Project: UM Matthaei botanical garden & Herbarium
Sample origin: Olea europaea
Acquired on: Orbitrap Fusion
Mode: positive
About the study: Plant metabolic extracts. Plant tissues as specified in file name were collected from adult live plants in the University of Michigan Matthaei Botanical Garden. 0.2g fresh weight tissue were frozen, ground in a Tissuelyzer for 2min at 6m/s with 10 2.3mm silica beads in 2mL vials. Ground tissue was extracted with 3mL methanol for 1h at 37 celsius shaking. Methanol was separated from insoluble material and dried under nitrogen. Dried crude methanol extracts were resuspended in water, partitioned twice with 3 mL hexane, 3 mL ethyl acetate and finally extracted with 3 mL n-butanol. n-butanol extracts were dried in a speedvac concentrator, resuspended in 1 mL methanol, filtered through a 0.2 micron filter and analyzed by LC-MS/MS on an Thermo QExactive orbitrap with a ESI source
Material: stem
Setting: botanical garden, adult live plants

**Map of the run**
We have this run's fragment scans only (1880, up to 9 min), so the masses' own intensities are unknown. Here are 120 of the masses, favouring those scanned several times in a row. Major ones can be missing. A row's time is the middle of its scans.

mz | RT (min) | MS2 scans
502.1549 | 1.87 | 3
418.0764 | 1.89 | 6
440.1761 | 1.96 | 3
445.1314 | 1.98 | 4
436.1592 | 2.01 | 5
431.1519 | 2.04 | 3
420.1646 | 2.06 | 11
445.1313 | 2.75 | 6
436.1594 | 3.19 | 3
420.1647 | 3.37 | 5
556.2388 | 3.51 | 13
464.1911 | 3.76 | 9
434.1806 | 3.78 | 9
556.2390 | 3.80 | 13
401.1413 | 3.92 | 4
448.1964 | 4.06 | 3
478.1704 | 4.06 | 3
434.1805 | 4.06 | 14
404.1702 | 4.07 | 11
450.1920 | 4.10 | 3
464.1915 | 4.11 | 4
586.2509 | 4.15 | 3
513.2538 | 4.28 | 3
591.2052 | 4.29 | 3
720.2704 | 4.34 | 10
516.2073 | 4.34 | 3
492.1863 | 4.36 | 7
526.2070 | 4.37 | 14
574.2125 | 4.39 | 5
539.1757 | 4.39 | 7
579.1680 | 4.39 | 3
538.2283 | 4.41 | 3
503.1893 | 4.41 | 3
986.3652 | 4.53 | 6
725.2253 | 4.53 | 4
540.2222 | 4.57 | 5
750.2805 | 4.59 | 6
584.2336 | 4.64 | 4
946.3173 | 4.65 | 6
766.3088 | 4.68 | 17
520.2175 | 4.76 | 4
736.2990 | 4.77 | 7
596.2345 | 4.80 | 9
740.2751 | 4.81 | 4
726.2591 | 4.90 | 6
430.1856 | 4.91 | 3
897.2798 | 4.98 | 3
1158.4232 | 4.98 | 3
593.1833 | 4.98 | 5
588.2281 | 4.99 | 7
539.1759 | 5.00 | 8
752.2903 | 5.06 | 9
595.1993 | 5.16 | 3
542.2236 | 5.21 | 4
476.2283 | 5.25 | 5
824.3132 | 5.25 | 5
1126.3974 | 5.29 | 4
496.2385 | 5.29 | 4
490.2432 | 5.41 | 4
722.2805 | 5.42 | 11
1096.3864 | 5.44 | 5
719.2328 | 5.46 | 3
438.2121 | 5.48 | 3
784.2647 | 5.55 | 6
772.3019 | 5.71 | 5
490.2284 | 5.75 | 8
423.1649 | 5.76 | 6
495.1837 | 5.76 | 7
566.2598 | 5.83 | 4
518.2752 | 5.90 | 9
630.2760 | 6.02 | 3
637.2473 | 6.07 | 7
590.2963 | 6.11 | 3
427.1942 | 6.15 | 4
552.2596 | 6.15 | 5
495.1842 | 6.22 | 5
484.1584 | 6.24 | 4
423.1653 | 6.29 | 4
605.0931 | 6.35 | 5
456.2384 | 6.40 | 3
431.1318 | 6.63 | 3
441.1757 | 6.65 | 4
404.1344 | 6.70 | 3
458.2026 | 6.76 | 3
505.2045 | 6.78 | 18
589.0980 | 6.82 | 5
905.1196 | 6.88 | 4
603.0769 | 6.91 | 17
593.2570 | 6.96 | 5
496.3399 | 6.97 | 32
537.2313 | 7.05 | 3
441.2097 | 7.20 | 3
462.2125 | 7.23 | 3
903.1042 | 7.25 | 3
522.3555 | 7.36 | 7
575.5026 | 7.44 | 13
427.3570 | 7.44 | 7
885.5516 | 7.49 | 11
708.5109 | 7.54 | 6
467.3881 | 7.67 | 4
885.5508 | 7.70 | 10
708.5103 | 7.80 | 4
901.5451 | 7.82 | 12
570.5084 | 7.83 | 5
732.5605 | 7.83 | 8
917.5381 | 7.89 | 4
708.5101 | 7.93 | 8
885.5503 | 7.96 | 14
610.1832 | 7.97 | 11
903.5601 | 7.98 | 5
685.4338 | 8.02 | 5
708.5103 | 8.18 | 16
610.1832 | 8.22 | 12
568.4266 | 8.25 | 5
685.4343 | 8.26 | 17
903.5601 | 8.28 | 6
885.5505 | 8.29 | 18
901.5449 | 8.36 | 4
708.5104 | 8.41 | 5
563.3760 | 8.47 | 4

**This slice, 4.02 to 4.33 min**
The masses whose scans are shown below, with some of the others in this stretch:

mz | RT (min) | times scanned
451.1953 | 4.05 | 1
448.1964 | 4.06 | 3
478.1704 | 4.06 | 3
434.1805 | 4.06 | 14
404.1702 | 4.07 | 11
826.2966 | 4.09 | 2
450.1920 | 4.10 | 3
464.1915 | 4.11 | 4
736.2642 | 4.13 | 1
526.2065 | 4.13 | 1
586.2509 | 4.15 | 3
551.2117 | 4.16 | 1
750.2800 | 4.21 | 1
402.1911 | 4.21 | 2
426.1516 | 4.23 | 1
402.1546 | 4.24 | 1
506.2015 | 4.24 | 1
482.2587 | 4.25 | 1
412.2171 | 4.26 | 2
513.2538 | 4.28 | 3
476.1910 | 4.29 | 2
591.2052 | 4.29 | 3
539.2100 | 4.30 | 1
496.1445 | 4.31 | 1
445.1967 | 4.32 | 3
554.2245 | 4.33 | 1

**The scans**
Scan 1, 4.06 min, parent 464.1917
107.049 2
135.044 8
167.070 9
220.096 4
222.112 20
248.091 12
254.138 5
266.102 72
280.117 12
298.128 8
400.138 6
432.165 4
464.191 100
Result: Ion formula C23H30NO9+; adduct and structure open. This scan alone may not settle the call.
Annotated peaks:
135.044: C8H7O2+
167.070: C9H11O3+
220.096: C12H14NO3+
222.112: C12H16NO3+
248.091: C13H14NO4+
254.138: C13H20NO4+
266.102: C13H16NO5+ (loss of C10H14O4)
280.117: C14H18NO5+ (loss of C9H12O4)
298.128: C14H20NO6+ (loss of C9H10O3)
400.138: C21H22NO7+
432.165: C22H26NO8+ (loss of CH4O)
464.191: C23H30NO9+ (precursor)

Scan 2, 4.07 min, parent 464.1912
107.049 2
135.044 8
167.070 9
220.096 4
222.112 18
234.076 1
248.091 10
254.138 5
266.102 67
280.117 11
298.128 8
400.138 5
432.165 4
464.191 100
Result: Ion formula C23H30NO9+; adduct and structure open. This scan alone may not settle the call.
Annotated peaks:
135.044: C8H7O2+
167.070: C9H11O3+
220.096: C12H14NO3+
222.112: C12H16NO3+
248.091: C13H14NO4+
254.138: C13H20NO4+
266.102: C13H16NO5+ (loss of C10H14O4)
280.117: C14H18NO5+ (loss of C9H12O4)
298.128: C14H20NO6+ (loss of C9H10O3)
400.138: C21H22NO7+
432.165: C22H26NO8+ (loss of CH4O)
464.191: C23H30NO9+ (precursor)

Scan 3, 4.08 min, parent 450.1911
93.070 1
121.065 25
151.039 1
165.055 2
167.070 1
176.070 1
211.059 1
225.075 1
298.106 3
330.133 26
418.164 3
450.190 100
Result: Best ion formula, uncertain: C26H28NO6+. This ion alone may not settle the call.
Annotated peaks:
121.065: C8H9O+
151.039: C8H7O3+
165.055: C9H9O3+
167.070: C9H11O3+
298.106: C17H16NO4+ (loss of C9H12O2)
330.133: C18H20NO5+ (loss of C8H8O)
418.164: C25H24NO5+ (loss of CH4O)
450.190: C26H28NO6+ (precursor)

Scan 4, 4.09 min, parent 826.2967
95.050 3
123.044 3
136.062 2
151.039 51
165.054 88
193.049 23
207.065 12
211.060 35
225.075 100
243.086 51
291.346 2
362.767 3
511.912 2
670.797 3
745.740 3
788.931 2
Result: Best ion formula, uncertain: C34H52NO22+.
Annotated peaks:
151.039: C8H7O3+
165.054: C9H9O3+
193.049: C10H9O4+
207.065: C11H11O4+
211.060: C10H11O5+
225.075: C11H13O5+
243.086: C11H15O6+

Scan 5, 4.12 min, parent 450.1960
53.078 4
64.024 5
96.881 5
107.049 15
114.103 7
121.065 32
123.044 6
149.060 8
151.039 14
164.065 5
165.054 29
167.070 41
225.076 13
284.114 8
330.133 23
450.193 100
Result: Tentative formulas, best first: C19H32NO11+ 0.86. If C19H32NO11+: assigned product ions: 330.133 C18H20NO5+, 225.076 C11H13O5+, 167.070 C9H11O3+, 165.054 C9H9O3+, 151.039 C8H7O3+, 149.060 C9H9O2+, 123.044 C7H7O2+, 121.065 C8H9O+, 107.049 C7H7O+. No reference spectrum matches.

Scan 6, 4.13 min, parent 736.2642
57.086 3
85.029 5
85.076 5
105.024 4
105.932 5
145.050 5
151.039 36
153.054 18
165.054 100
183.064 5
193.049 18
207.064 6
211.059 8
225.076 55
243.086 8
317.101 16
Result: Likely formula C31H42O19 ([M+NH4]+, ion C31H46NO19+).
Annotated peaks:
85.029: C4H5O2+
145.050: C6H9O4+
151.039: C8H7O3+
153.054: C8H9O3+
165.054: C9H9O3+
193.049: C10H9O4+
207.064: C11H11O4+
211.059: C10H11O5+
225.076: C11H13O5+
243.086: C11H15O6+
317.101: C17H17O6+

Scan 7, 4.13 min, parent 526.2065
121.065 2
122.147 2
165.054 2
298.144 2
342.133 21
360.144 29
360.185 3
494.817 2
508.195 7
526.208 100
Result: Level 4: C28H32NO9+.
Annotated peaks:
121.065: C8H9O+
165.054: C9H9O3+
298.144: C18H20NO3+
342.133: C19H20NO5+ (loss of C9H12O4)
360.144: C19H22NO6+ (loss of C9H10O3)
508.195: C28H30NO8+ (loss of H2O)
526.208: C28H32NO9+ (precursor)

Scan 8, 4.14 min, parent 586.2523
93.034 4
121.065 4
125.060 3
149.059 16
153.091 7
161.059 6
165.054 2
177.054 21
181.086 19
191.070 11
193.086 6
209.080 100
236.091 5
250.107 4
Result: Tentatively Citrusin B, COc1cc(C(O)C(CO)Oc2c(OC)cc(C=CCO)cc2OC)ccc1OC1OC(CO)C(O)C(O)C1O or a related isomer (C27H36O13, [M+NH4]+).
Chance of each structure for C27H36O13 [M+NH4]+:
Citrusin B, COc1cc(C(O)C(CO)Oc2c(OC)cc(C=CCO)cc2OC)ccc1OC1OC(CO)C(O)C(O)C1O: 0.30
Guaiacylglycerol beta-sinapyl ether 7-O-glucoside, COc1cc(C(OC2OC(CO)C(O)C(O)C2O)C(CO)Oc2c(OC)cc(C=CCO)cc2OC)ccc1O: 0.11
COc1cc(C(O)C(CO)Oc2c(OC)cc(C=CCOC3OC(CO)C(O)C(O)C3O)cc2OC)ccc1O: 0.03
none of these: 0.56
Annotated peaks:
93.034: C6H5O+
149.059: C9H9O2+
153.091: C9H13O2+
161.059: C10H9O2+
177.054: C10H9O3+
181.086: C10H13O3+
191.070: C11H11O3+
193.086: C11H13O3+
209.080: C11H13O4+
236.091: C12H14NO4+

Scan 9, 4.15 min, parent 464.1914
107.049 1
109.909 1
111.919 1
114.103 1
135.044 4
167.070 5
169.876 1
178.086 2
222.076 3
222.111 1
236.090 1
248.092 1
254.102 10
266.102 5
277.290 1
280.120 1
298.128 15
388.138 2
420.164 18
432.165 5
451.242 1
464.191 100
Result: Best ion formula, uncertain: C23H30NO9+. This scan alone may not settle the call.
Annotated peaks:
107.049: C7H7O+
135.044: C8H7O2+
167.070: C9H11O3+
178.086: C10H12NO2+
222.076: C11H12NO4+
248.092: C13H14NO4+
254.102: C12H16NO5+
266.102: C13H16NO5+ (loss of C10H14O4)
298.128: C14H20NO6+ (loss of C9H10O3)
388.138: C20H22NO7+ (loss of C3H8O2)
420.164: C21H26NO8+ (loss of C2H4O)
432.165: C22H26NO8+ (loss of CH4O)
464.191: C23H30NO9+ (precursor)

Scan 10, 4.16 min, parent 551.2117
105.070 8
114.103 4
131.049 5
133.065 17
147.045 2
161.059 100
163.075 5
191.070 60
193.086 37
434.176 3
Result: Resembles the [M+H-H2O]+ spectrum of a known compound (COc1ccc(C(OC2OC(CO)C(O)C(O)C2O)C(CO)Oc2ccc(C=CCO)cc2OC)cc1O, m/z 521.2017); the precursor differs by +CH2O. Ion formula C27H35O12+. The formula is firmer than the structure.
Annotated peaks:
105.070: C8H9+
131.049: C9H7O+
133.065: C9H9O+
147.045: C9H7O2+
161.059: C10H9O2+
163.075: C10H11O2+
191.070: C11H11O3+
193.086: C11H13O3+

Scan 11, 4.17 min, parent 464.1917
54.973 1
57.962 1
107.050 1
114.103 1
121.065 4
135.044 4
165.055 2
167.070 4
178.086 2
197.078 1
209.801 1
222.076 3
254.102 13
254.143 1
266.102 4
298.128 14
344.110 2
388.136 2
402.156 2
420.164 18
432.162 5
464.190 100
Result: Best ion formula, uncertain: C23H30NO9+. This scan alone may not settle the call.
Annotated peaks:
107.050: C7H7O+
121.065: C8H9O+
135.044: C8H7O2+
165.055: C9H9O3+
167.070: C9H11O3+
178.086: C10H12NO2+
222.076: C11H12NO4+
254.102: C12H16NO5+
266.102: C13H16NO5+ (loss of C10H14O4)
298.128: C14H20NO6+ (loss of C9H10O3)
344.110: C15H20O9+•
420.164: C21H26NO8+ (loss of C2H4O)
464.190: C23H30NO9+ (precursor)

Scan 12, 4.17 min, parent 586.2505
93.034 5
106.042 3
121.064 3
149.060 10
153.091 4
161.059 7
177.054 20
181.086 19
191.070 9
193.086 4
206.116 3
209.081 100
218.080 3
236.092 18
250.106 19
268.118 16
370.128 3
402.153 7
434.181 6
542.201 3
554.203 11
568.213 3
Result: Tentatively Citrusin B, COc1cc(C(O)C(CO)Oc2c(OC)cc(C=CCO)cc2OC)ccc1OC1OC(CO)C(O)C(O)C1O or a related isomer (C27H36O13, [M+NH4]+).
Chance of each structure for C27H36O13 [M+NH4]+:
Citrusin B, COc1cc(C(O)C(CO)Oc2c(OC)cc(C=CCO)cc2OC)ccc1OC1OC(CO)C(O)C(O)C1O: 0.30
Guaiacylglycerol beta-sinapyl ether 7-O-glucoside, COc1cc(C(OC2OC(CO)C(O)C(O)C2O)C(CO)Oc2c(OC)cc(C=CCO)cc2OC)ccc1O: 0.11
COc1cc(C(O)C(CO)Oc2c(OC)cc(C=CCOC3OC(CO)C(O)C(O)C3O)cc2OC)ccc1O: 0.03
none of these: 0.56
Annotated peaks:
93.034: C6H5O+
149.060: C9H9O2+
153.091: C9H13O2+
161.059: C10H9O2+
177.054: C10H9O3+
181.086: C10H13O3+
191.070: C11H11O3+
209.081: C11H13O4+
236.092: C12H14NO4+
250.106: C13H16NO4+
268.118: C13H18NO5+
434.181: C22H28NO8+ (loss of C5H12O5)

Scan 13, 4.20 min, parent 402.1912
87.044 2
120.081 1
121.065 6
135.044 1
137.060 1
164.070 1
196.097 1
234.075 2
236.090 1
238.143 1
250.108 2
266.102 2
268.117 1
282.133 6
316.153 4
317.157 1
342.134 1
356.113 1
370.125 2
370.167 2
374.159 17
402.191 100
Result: Tentatively CCOC(=O)c1cc2cc3c(cc2oc1=O)N(CCCC(=O)O)C(C)(C)CC3C (C22H27NO6, [M+H]+).
Chance of each structure for C22H27NO6 [M+H]+:
CCOC(=O)c1cc2cc3c(cc2oc1=O)N(CCCC(=O)O)C(C)(C)CC3C: 0.54
none of these: 0.46
Annotated peaks:
87.044: C4H7O2+
121.065: C8H9O+
135.044: C8H7O2+
137.060: C8H9O2+
164.070: C9H10NO2+
196.097: C10H14NO3+
234.075: C12H12NO4+ (loss of C10H16O2)
238.143: C13H20NO3+ (loss of C9H8O3)
266.102: C13H16NO5+ (loss of C9H12O)
268.117: C13H18NO5+ (loss of C9H10O)
282.133: C14H20NO5+ (loss of C8H8O)
316.153: C18H22NO4+ (loss of C4H6O2)
342.134: C19H20NO5+ (loss of C3H8O)
374.159: C20H24NO6+ (loss of C2H4)
402.191: C22H28NO6+ (precursor)

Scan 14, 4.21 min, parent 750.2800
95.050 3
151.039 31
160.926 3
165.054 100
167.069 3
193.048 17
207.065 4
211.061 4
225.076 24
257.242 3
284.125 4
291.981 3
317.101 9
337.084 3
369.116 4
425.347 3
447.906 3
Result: Likely formula C32H44O19 ([M+NH4]+, ion C32H48NO19+). Likely class: Prenol lipids.
Annotated peaks:
151.039: C8H7O3+
165.054: C9H9O3+
193.048: C10H9O4+
207.065: C11H11O4+
211.061: C10H11O5+
225.076: C11H13O5+
317.101: C17H17O6+
369.116: C17H21O9+

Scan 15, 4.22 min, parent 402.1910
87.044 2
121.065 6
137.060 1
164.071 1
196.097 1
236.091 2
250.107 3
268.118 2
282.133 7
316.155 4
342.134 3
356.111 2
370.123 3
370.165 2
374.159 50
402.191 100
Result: Tentatively CCOC(=O)c1cc2cc3c(cc2oc1=O)N(CCCC(=O)O)C(C)(C)CC3C (C22H27NO6, [M+H]+).
Chance of each structure for C22H27NO6 [M+H]+:
CCOC(=O)c1cc2cc3c(cc2oc1=O)N(CCCC(=O)O)C(C)(C)CC3C: 0.54
none of these: 0.46
Annotated peaks:
121.065: C8H9O+
250.107: C13H16NO4+ (loss of C9H12O2)
268.118: C13H18NO5+ (loss of C9H10O)
282.133: C14H20NO5+ (loss of C8H8O)
316.155: C18H22NO4+ (loss of C4H6O2)
342.134: C19H20NO5+ (loss of C3H8O)
370.165: C21H24NO5+ (loss of CH4O)
374.159: C20H24NO6+ (loss of C2H4)
402.191: C22H28NO6+ (precursor)

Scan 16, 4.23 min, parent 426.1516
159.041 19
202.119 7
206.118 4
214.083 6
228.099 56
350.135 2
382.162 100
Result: Ion formula C21H25NNaO7+; adduct and structure open. This ion alone may not settle the call.
Annotated peaks:
159.041: C8H8NaO2+
202.119: C11H17NNaO+
206.118: C12H16NO2+
214.083: C11H13NNaO2+
228.099: C12H15NNaO2+ (loss of C9H10O5)
382.162: C20H25NNaO5+ (loss of CO2)

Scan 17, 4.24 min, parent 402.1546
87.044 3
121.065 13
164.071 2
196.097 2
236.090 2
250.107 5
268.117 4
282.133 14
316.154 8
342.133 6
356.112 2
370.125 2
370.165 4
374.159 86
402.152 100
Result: Best ion formula, uncertain: C21H24NO7+.
Annotated peaks:
121.065: C8H9O+
250.107: C13H16NO4+ (loss of C8H8O3)
268.117: C13H18NO5+ (loss of C8H6O2)
282.133: C14H20NO5+ (loss of C7H4O2)
316.154: C18H22NO4+ (loss of C3H2O3)
342.133: C19H20NO5+ (loss of C2H4O2)
374.159: C20H24NO6+ (loss of CO)
402.152: C21H24NO7+ (precursor)

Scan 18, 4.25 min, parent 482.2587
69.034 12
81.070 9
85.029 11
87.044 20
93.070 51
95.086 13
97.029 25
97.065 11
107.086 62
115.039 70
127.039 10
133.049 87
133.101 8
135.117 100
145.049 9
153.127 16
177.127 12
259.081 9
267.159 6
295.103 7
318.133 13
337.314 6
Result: Likely formula C21H36O11 ([M+NH4]+, ion C21H40NO11+). Likely class: Prenol lipids.
Annotated peaks:
69.034: C4H5O+
81.070: C6H9+
85.029: C4H5O2+
87.044: C4H7O2+
93.070: C7H9+
95.086: C7H11+
97.029: C5H5O2+
97.065: C6H9O+
107.086: C8H11+
115.039: C5H7O3+
127.039: C6H7O3+
133.049: C5H9O4+
133.101: C10H13+
135.117: C10H15+
145.049: C6H9O4+
153.127: C10H17O+
177.127: C12H17O+
259.081: C11H15O7+
295.103: C11H19O9+ (loss of C10H21NO2)

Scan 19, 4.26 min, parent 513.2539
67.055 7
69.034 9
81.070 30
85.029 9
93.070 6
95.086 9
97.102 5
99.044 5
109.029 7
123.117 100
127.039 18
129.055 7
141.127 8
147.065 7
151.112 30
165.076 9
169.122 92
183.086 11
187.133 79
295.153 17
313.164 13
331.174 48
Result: Likely formula C22H40O13 ([M+H]+, ion C22H41O13+).
Annotated peaks:
67.055: C5H7+
69.034: C4H5O+
81.070: C6H9+
85.029: C4H5O2+
93.070: C7H9+
95.086: C7H11+
97.102: C7H13+
99.044: C5H7O2+
109.029: C6H5O2+
123.117: C9H15+
127.039: C6H7O3+
129.055: C6H9O3+
141.127: C9H17O+
147.065: C6H11O4+
151.112: C10H15O+
165.076: C6H13O5+
169.122: C10H17O2+
183.086: C6H15O6+
187.133: C10H19O3+
331.174: C16H27O7+ (loss of C6H14O6)

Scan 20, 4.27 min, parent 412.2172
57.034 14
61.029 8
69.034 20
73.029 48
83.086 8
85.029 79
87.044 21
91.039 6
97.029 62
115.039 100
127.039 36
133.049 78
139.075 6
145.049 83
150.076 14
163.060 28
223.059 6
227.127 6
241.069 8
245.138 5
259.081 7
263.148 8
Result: Tentatively CC(C)=CCCOC1OC(COC2OCC(O)(CO)C2O)C(O)C(O)C1O or a related isomer (C17H30O10, [M+NH4]+). Likely class: Fatty Acyls.
Annotated peaks:
57.034: C3H5O+
61.029: C2H5O2+
69.034: C4H5O+
73.029: C3H5O2+
83.086: C6H11+
85.029: C4H5O2+
87.044: C4H7O2+
91.039: C3H7O3+
97.029: C5H5O2+
115.039: C5H7O3+
127.039: C6H7O3+
133.049: C5H9O4+
139.075: C8H11O2+
145.049: C6H9O4+
150.076: C5H12NO4+
163.060: C6H11O5+
223.059: C11H11O5+
245.138: C12H21O5+ (loss of C5H13NO5)
263.148: C12H23O6+ (loss of C5H11NO4)

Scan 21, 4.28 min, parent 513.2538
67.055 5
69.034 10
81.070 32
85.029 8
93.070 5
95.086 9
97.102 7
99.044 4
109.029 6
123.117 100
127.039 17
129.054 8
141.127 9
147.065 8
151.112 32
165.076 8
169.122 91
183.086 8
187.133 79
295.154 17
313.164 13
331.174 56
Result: Likely formula C22H40O13 ([M+H]+, ion C22H41O13+).
Annotated peaks:
67.055: C5H7+
69.034: C4H5O+
81.070: C6H9+
85.029: C4H5O2+
93.070: C7H9+
95.086: C7H11+
97.102: C7H13+
99.044: C5H7O2+
109.029: C6H5O2+
123.117: C9H15+
127.039: C6H7O3+
129.054: C6H9O3+
141.127: C9H17O+
147.065: C6H11O4+
151.112: C10H15O+
165.076: C6H13O5+
169.122: C10H17O2+
183.086: C6H15O6+
187.133: C10H19O3+
331.174: C16H27O7+ (loss of C6H14O6)

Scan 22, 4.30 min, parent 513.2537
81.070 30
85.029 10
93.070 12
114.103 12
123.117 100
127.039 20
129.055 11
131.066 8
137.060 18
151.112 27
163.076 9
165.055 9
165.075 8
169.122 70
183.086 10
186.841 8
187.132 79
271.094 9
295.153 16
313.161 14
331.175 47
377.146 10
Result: Likely formula C22H40O13 ([M+H]+, ion C22H41O13+).
Annotated peaks:
81.070: C6H9+
85.029: C4H5O2+
93.070: C7H9+
123.117: C9H15+
127.039: C6H7O3+
129.055: C6H9O3+
137.060: C8H9O2+
151.112: C10H15O+
165.055: C9H9O3+
165.075: C6H13O5+
169.122: C10H17O2+
183.086: C6H15O6+
187.132: C10H19O3+
331.175: C16H27O7+ (loss of C6H14O6)

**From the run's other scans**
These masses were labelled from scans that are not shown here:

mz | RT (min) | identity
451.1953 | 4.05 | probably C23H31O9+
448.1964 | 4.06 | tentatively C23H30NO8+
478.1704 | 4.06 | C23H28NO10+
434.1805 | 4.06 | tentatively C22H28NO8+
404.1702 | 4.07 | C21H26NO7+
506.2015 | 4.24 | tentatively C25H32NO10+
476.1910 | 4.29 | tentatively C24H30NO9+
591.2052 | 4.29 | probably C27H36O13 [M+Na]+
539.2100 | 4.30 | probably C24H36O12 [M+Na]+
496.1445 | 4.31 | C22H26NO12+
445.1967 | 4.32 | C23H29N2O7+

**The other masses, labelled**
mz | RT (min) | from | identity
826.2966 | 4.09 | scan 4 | tentatively C34H52NO22+
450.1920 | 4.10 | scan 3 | tentatively C26H28NO6+
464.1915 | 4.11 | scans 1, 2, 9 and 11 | probably C23H30NO9+
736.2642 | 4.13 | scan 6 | probably C31H42O19 [M+NH4]+
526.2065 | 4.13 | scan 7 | C28H32NO9+
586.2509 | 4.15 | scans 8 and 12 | tentatively Citrusin B or an isomer, C27H36O13 [M+NH4]+
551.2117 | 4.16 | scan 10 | C27H35O12+
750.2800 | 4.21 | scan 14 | probably C32H44O19 [M+NH4]+
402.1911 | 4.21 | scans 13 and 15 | tentatively CCOC(=O)c1cc2cc3c(cc2oc1=O)N(CCCC(=O)O)C(C)(C)CC3C, C22H27NO6 [M+H]+
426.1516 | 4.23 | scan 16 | probably C21H25NNaO7+
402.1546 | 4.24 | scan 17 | tentatively C21H24NO7+
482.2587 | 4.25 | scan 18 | probably C21H36O11 [M+NH4]+
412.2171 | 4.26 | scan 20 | tentatively CC(C)=CCCOC1OC(COC2OCC(O)(CO)C2O)C(O)C(O)C1O or an isomer, C17H30O10 [M+NH4]+
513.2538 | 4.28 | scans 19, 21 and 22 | probably C22H40O13 [M+H]+
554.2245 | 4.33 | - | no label